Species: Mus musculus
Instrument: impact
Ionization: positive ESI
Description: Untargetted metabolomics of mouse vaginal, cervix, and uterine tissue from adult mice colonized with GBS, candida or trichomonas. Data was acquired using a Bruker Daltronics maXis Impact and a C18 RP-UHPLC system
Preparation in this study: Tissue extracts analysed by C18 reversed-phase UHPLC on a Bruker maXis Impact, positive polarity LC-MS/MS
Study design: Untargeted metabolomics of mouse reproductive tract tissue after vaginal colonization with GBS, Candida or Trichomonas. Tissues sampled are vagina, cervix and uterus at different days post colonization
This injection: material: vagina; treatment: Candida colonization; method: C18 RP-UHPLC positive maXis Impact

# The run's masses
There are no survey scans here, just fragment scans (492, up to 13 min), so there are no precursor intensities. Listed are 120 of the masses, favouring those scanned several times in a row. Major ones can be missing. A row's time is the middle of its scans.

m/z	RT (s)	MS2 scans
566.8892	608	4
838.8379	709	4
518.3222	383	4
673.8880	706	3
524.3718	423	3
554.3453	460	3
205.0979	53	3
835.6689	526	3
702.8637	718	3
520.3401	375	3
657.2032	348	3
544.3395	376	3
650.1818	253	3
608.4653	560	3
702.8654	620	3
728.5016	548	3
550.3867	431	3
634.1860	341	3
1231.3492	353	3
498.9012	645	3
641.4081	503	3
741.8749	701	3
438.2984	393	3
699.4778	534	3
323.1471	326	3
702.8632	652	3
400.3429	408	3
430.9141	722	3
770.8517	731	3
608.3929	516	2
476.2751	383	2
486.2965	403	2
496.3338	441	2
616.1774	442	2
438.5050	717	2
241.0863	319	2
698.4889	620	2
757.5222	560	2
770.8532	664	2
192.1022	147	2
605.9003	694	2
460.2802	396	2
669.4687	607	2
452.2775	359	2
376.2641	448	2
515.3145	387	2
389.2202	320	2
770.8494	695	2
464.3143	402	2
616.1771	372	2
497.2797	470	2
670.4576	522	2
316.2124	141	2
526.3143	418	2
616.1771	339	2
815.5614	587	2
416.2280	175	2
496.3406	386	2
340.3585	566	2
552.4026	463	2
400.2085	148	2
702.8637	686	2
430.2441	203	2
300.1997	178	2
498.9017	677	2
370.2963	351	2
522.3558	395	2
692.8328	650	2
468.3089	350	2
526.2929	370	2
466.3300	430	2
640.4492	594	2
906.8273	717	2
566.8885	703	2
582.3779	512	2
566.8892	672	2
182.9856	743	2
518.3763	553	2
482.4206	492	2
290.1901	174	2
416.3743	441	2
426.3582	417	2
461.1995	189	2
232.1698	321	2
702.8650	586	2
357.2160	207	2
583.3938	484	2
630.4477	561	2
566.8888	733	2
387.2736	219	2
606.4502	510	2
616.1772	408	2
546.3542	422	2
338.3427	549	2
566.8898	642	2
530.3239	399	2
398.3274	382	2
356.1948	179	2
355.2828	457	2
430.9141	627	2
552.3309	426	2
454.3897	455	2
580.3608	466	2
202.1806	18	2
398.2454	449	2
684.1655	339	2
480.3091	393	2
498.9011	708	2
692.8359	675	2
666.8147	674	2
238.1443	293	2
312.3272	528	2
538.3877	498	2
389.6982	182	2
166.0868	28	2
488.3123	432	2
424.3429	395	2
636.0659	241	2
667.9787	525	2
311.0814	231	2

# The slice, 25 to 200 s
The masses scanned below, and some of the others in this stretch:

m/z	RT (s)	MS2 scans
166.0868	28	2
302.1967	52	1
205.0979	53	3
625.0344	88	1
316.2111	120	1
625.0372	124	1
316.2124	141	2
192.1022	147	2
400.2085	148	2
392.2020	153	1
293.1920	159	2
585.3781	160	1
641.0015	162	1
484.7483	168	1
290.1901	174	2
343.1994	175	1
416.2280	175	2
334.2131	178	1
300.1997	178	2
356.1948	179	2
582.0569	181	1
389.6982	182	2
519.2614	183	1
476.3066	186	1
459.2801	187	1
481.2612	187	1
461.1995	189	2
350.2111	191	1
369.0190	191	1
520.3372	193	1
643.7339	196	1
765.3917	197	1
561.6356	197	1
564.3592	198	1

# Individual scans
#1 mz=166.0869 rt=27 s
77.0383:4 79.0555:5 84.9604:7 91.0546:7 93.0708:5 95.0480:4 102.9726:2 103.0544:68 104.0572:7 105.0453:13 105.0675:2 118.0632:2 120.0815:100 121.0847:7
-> [M+H]+, C9H11NO2, NC(Cc1ccccc1)C(=O)O, Phenylalanine [level 2].
Assigned peaks:
  120.0815 C8H10N+ phenylalanine immonium
  103.0544 C8H7+ (CH5NO2 lost)
  93.0708 C7H9+ (*Cc1ccccc1)
  91.0546 C7H7+ benzyl/tropylium

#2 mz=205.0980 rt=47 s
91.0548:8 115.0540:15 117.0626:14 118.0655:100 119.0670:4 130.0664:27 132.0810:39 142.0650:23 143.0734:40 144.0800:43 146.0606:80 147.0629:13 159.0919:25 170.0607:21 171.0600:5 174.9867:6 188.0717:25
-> [M+H]+, C11H12N2O2, NC(Cc1c[nH]c2ccccc12)C(=O)O, Tryptophan [level 2].
Assigned peaks:
  188.0717 C11H10NO2+ (NH3 lost)
  170.0607 C11H8NO+ (H2O + NH3 lost)
  159.0919 C10H11N2+ tryptophan immonium
  146.0606 C9H8NO+ (C2H5NO lost)
  143.0734 C10H9N+•
  142.0650 C10H8N+ (CH5NO2 lost)
  132.0810 C9H10N+ (*Cc1c[nH]c2ccccc12)
  130.0664 C9H8N+ indolylmethyl (quinolinium)
  118.0655 C8H8N+ (*c1c[nH]c2ccccc12)
  115.0540 C9H7+ (C2H6N2O2 lost)
  91.0548 C7H7+

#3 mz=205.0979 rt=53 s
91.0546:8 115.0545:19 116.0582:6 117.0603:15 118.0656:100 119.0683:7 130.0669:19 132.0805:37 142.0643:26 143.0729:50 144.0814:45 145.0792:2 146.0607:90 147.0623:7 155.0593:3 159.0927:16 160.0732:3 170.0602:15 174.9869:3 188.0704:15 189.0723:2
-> C11H12N2O2, seen as [M+H]+. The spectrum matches Tryptophan, OC(=O)C(N)Cc1c[nH]c2ccccc12 (MSI level 2).
Assigned peaks:
  188.0704 C11H10NO2+ (NH3 lost)
  170.0602 C11H8NO+ (H2O + NH3 lost)
  159.0927 C10H11N2+ tryptophan immonium
  146.0607 C9H8NO+ (C2H5NO lost)
  144.0814 C10H10N+ (CH3NO2 lost)
  143.0729 C10H9N+•
  132.0805 C9H10N+ (*Cc1c[nH]c2ccccc12)
  118.0656 C8H8N+ (*c1c[nH]c2ccccc12)
  115.0545 C9H7+ (C2H6N2O2 lost)
  91.0546 C7H7+

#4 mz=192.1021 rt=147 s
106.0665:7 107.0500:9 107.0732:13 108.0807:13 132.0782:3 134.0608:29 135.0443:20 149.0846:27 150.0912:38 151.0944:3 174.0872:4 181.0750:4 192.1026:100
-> Composition C11H14NO2+; not identified further. Likely class: Pyridines and derivatives.
Assigned peaks:
  192.1026 precursor
  150.0912 C9H12NO+ (C2H2O lost)
  149.0846 C9H11NO+•
  135.0443 C8H7O2+ (C3H7N lost)
  134.0608 C8H8NO+ (C3H6O lost)
  108.0807 C7H10N+ (C4H4O2 lost)
  107.0732 C7H9N+•
  107.0500 C7H7O+ (C4H7NO lost)

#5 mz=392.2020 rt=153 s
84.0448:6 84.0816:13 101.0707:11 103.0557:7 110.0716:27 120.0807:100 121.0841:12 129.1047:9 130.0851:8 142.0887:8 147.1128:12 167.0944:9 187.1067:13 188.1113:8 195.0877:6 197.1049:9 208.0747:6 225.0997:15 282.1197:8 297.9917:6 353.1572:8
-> Fragments with one fitting formula: 147.1128 C6H15N2O2+, 120.0807 C8H10N+, 110.0716 C5H8N3+, 101.0707 C4H9N2O+, 84.0816 C5H10N+, 84.0448 C4H6NO+. Commonly read as 120.0807 (phenylalanine immonium), 110.0716 (histidine immonium), though other structures fit.

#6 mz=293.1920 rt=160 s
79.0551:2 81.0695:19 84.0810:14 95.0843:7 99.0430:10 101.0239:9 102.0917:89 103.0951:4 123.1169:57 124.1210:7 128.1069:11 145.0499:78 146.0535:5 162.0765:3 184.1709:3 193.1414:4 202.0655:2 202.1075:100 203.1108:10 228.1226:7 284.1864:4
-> Fragments with one fitting formula: 123.1169 C9H15+, 84.0810 C5H10N+, 81.0695 C6H9+.

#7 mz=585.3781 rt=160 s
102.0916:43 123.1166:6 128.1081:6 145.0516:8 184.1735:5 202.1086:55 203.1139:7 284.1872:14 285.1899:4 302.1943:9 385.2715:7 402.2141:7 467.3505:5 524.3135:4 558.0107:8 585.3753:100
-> C30H53N2O9+; most likely C30H52N2O9 as [M+H]+. No structure assigned.
Assigned peaks:
  585.3753 precursor
  467.3505 C26H47N2O5+
  402.2141 C19H32NO8+
  385.2715 C20H37N2O5+
  284.1872 C15H26NO4+
  202.1086 C9H16NO4+
  145.0516 C9H7NO+•
  128.1081 C7H14NO+
  123.1166 C9H15+
  102.0916 C5H12NO+

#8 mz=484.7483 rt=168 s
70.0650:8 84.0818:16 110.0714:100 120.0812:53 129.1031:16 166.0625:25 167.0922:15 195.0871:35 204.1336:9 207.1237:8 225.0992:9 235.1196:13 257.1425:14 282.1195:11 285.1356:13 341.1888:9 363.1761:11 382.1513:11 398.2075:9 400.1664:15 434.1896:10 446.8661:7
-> Fragments with one fitting formula: 129.1031 C6H13N2O+, 120.0812 C8H10N+, 110.0714 C5H8N3+, 70.0650 C4H8N+. Commonly read as 120.0812 (phenylalanine immonium), 110.0714 (histidine immonium), though other structures fit.

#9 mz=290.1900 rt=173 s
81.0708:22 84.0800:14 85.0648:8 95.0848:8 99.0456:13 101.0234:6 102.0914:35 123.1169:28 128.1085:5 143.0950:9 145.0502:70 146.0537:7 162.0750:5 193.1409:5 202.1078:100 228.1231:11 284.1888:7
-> Fragments with one fitting formula: 123.1169 C9H15+, 102.0914 C5H12NO+, 85.0648 C5H9O+.

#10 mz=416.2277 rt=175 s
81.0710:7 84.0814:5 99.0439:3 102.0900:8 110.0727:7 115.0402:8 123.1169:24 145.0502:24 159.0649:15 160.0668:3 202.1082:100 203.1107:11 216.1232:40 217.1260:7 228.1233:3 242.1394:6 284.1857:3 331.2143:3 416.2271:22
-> C20H34NO8+; most likely C20H33NO8 as [M+H]+. No structure assigned.
Assigned peaks:
  416.2271 precursor
  242.1394 C12H20NO4+
  216.1232 C10H18NO4+
  202.1082 C9H16NO4+
  159.0649 C7H11O4+
  145.0502 C6H9O4+
  123.1169 C9H15+
  115.0402 C5H7O3+
  84.0814 C5H10N+
  81.0710 C6H9+

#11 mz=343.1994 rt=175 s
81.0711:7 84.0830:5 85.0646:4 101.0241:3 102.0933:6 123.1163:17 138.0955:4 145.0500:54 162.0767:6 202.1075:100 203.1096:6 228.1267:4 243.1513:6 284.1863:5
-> Fragments with one fitting formula: 162.0767 C6H12NO4+.

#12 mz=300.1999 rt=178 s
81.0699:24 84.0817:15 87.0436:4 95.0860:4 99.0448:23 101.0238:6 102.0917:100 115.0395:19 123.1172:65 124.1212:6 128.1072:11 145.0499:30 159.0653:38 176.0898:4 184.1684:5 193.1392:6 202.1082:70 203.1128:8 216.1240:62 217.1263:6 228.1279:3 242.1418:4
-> Reads as magnesium adduct ion (MgC12H31NO4Na+).

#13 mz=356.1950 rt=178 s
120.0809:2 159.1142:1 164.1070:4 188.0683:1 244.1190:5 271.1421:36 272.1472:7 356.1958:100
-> C18H27N3NaO3+; most likely C18H27N3O3 as [M+Na]+. No structure assigned. This ion alone may not settle the call.
Assigned peaks:
  356.1958 precursor
  271.1421 C14H20N2NaO2+ (C4H7NO lost)
  244.1190 C12H17N2NaO2+•
  164.1070 C10H14NO+
  120.0809 C8H10N+

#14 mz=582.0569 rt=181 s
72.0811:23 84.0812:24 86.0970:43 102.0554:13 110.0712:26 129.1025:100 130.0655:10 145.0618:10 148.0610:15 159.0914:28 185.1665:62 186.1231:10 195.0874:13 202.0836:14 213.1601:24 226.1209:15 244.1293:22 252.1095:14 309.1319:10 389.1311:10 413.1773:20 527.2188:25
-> Fragments with one fitting formula: 148.0610 C5H10NO4+, 130.0655 C9H8N+, 129.1025 C6H13N2O+, 110.0712 C5H8N3+, 102.0554 C4H8NO2+, 86.0970 C5H12N+, 84.0812 C5H10N+, 72.0811 C4H10N+. Commonly read as 110.0712 (histidine immonium), 86.0970 (leucine or isoleucine immonium), 84.0812 (lysine or pipecolate immonium), though other structures fit.

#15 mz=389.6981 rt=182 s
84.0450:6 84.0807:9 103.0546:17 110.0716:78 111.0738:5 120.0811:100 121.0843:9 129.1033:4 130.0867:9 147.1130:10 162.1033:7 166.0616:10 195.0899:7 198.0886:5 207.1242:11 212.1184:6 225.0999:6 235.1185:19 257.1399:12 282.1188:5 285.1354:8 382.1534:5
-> Fragments with one fitting formula: 162.1033 C9H12N3+, 147.1130 C6H15N2O2+, 130.0867 C6H12NO2+, 120.0811 C8H10N+, 110.0716 C5H8N3+, 103.0546 C8H7+, 84.0807 C5H10N+, 84.0450 C4H6NO+. Commonly read as 120.0811 (phenylalanine immonium), 110.0716 (histidine immonium), though other structures fit.

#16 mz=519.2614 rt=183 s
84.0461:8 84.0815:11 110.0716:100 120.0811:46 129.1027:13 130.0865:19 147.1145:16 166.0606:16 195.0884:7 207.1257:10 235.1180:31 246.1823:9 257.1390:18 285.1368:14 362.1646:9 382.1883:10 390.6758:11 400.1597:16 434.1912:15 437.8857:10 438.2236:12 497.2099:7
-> Fragments with one fitting formula: 130.0865 C6H12NO2+, 129.1027 C6H13N2O+, 120.0811 C8H10N+, 110.0716 C5H8N3+, 84.0815 C5H10N+. Commonly read as 120.0811 (phenylalanine immonium), 110.0716 (histidine immonium), though other structures fit.

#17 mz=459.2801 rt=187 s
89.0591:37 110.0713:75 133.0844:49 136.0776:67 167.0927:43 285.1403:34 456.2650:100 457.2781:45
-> Composition C20H43O11+; not identified further. A better scan would help confirm this.

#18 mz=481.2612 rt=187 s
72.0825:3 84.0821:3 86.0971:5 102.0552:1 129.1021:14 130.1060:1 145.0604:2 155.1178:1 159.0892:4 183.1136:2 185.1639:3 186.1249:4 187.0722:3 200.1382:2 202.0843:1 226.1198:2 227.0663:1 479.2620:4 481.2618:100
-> Fragments with one fitting formula: 102.0552 C4H8NO2+, 86.0971 C5H12N+. Commonly read as 86.0971 (leucine or isoleucine immonium), though other structures fit.

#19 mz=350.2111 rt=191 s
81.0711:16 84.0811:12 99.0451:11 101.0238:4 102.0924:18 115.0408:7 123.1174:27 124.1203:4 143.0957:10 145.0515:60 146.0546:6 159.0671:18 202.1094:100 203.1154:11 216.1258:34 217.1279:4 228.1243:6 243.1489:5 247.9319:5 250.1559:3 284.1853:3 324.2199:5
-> Fragments with one fitting formula: 159.0671 C8H7N4+, 145.0515 C7H5N4+, 123.1174 C9H15+, 84.0811 C5H10N+.

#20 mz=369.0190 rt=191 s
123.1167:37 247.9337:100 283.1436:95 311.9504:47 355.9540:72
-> Likely inorganic or metal-containing ion.

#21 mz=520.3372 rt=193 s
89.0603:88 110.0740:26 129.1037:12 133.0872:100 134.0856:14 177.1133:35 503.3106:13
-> Mass differences fit NH3 to 503.3106. Fragments with one fitting formula: 89.0603 C4H9O2+. Commonly read as 89.0603 (polyethylene glycol unit), though other structures fit.

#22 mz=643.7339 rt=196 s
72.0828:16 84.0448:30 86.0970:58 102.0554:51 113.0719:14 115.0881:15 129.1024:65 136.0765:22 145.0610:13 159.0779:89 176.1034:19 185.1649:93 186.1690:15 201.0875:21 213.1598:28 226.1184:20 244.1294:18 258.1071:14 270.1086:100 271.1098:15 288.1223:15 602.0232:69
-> Fragments with one fitting formula: 145.0610 C5H9N2O3+, 136.0765 C8H10NO+, 129.1024 C6H13N2O+, 113.0719 C5H9N2O+, 102.0554 C4H8NO2+, 86.0970 C5H12N+, 84.0448 C4H6NO+. Commonly read as 136.0765 (tyrosine immonium), 86.0970 (leucine or isoleucine immonium), 84.0448 (glutamate or glutamine fragment), though other structures fit.

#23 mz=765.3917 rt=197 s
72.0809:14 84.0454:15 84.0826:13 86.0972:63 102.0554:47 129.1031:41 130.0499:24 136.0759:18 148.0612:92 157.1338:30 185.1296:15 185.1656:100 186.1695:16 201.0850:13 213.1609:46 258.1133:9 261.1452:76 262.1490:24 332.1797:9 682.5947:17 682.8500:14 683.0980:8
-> Fragments with one fitting formula: 157.1338 C8H17N2O+, 136.0759 C8H10NO+, 130.0499 C5H8NO3+, 129.1031 C6H13N2O+, 102.0554 C4H8NO2+, 86.0972 C5H12N+, 72.0809 C4H10N+. Commonly read as 136.0759 (tyrosine immonium), 86.0972 (leucine or isoleucine immonium), though other structures fit.

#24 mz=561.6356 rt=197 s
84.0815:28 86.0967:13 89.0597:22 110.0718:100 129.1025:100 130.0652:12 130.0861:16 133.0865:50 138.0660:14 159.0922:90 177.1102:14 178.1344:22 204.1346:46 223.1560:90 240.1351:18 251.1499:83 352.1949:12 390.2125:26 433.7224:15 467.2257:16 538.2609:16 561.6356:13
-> Fragments with one fitting formula: 159.0922 C10H11N2+, 138.0660 C6H8N3O+, 133.0865 C6H13O3+, 130.0652 C9H8N+, 129.1025 C6H13N2O+, 110.0718 C5H8N3+, 89.0597 C4H9O2+, 86.0967 C5H12N+, 84.0815 C5H10N+. Commonly read as 159.0922 (tryptophan immonium), 133.0865 (polyethylene glycol unit), 110.0718 (histidine immonium), though other structures fit.

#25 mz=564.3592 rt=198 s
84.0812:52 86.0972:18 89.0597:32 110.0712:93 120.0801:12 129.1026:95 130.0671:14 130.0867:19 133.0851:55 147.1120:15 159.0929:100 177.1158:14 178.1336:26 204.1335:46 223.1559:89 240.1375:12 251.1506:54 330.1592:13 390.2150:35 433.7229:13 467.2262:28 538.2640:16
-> Composition C24H54NO13+; not identified further. A better scan would help confirm this.

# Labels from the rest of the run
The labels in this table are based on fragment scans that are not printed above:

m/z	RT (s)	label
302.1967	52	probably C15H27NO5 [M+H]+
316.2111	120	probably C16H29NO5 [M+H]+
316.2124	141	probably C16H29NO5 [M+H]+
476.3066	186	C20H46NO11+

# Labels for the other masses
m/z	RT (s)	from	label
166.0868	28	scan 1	putatively Phenylalanine, C9H11NO2 [M+H]+
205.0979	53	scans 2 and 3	putatively Tryptophan, C11H12N2O2 [M+H]+
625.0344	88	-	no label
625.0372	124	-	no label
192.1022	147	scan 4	C11H14NO2+
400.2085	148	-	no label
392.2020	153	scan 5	no label
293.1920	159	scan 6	no label
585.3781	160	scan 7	probably C30H52N2O9 [M+H]+
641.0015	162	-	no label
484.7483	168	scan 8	no label
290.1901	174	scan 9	no label
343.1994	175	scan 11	no label
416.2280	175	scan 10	probably C20H33NO8 [M+H]+
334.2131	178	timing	probably [M+H]+ of the molecule that gives 356.1948 (C18H27N3O3)
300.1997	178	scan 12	probably a magnesium adduct ion
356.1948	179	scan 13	probably C18H27N3O3 [M+Na]+
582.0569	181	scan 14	no label
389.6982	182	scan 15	no label
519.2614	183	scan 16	no label
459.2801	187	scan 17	probably C20H43O11+
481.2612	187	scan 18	no label
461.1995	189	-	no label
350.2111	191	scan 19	no label
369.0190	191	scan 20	probably an inorganic or metal-containing ion
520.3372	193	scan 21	no label
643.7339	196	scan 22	no label
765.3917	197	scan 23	no label
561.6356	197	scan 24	no label
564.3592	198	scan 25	probably C24H54NO13+

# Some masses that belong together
- At 179 s, 2 masses probably come from one molecule, C18H27N3O3: 356.1948 [M+Na]+ and 334.2131 [M+H]+.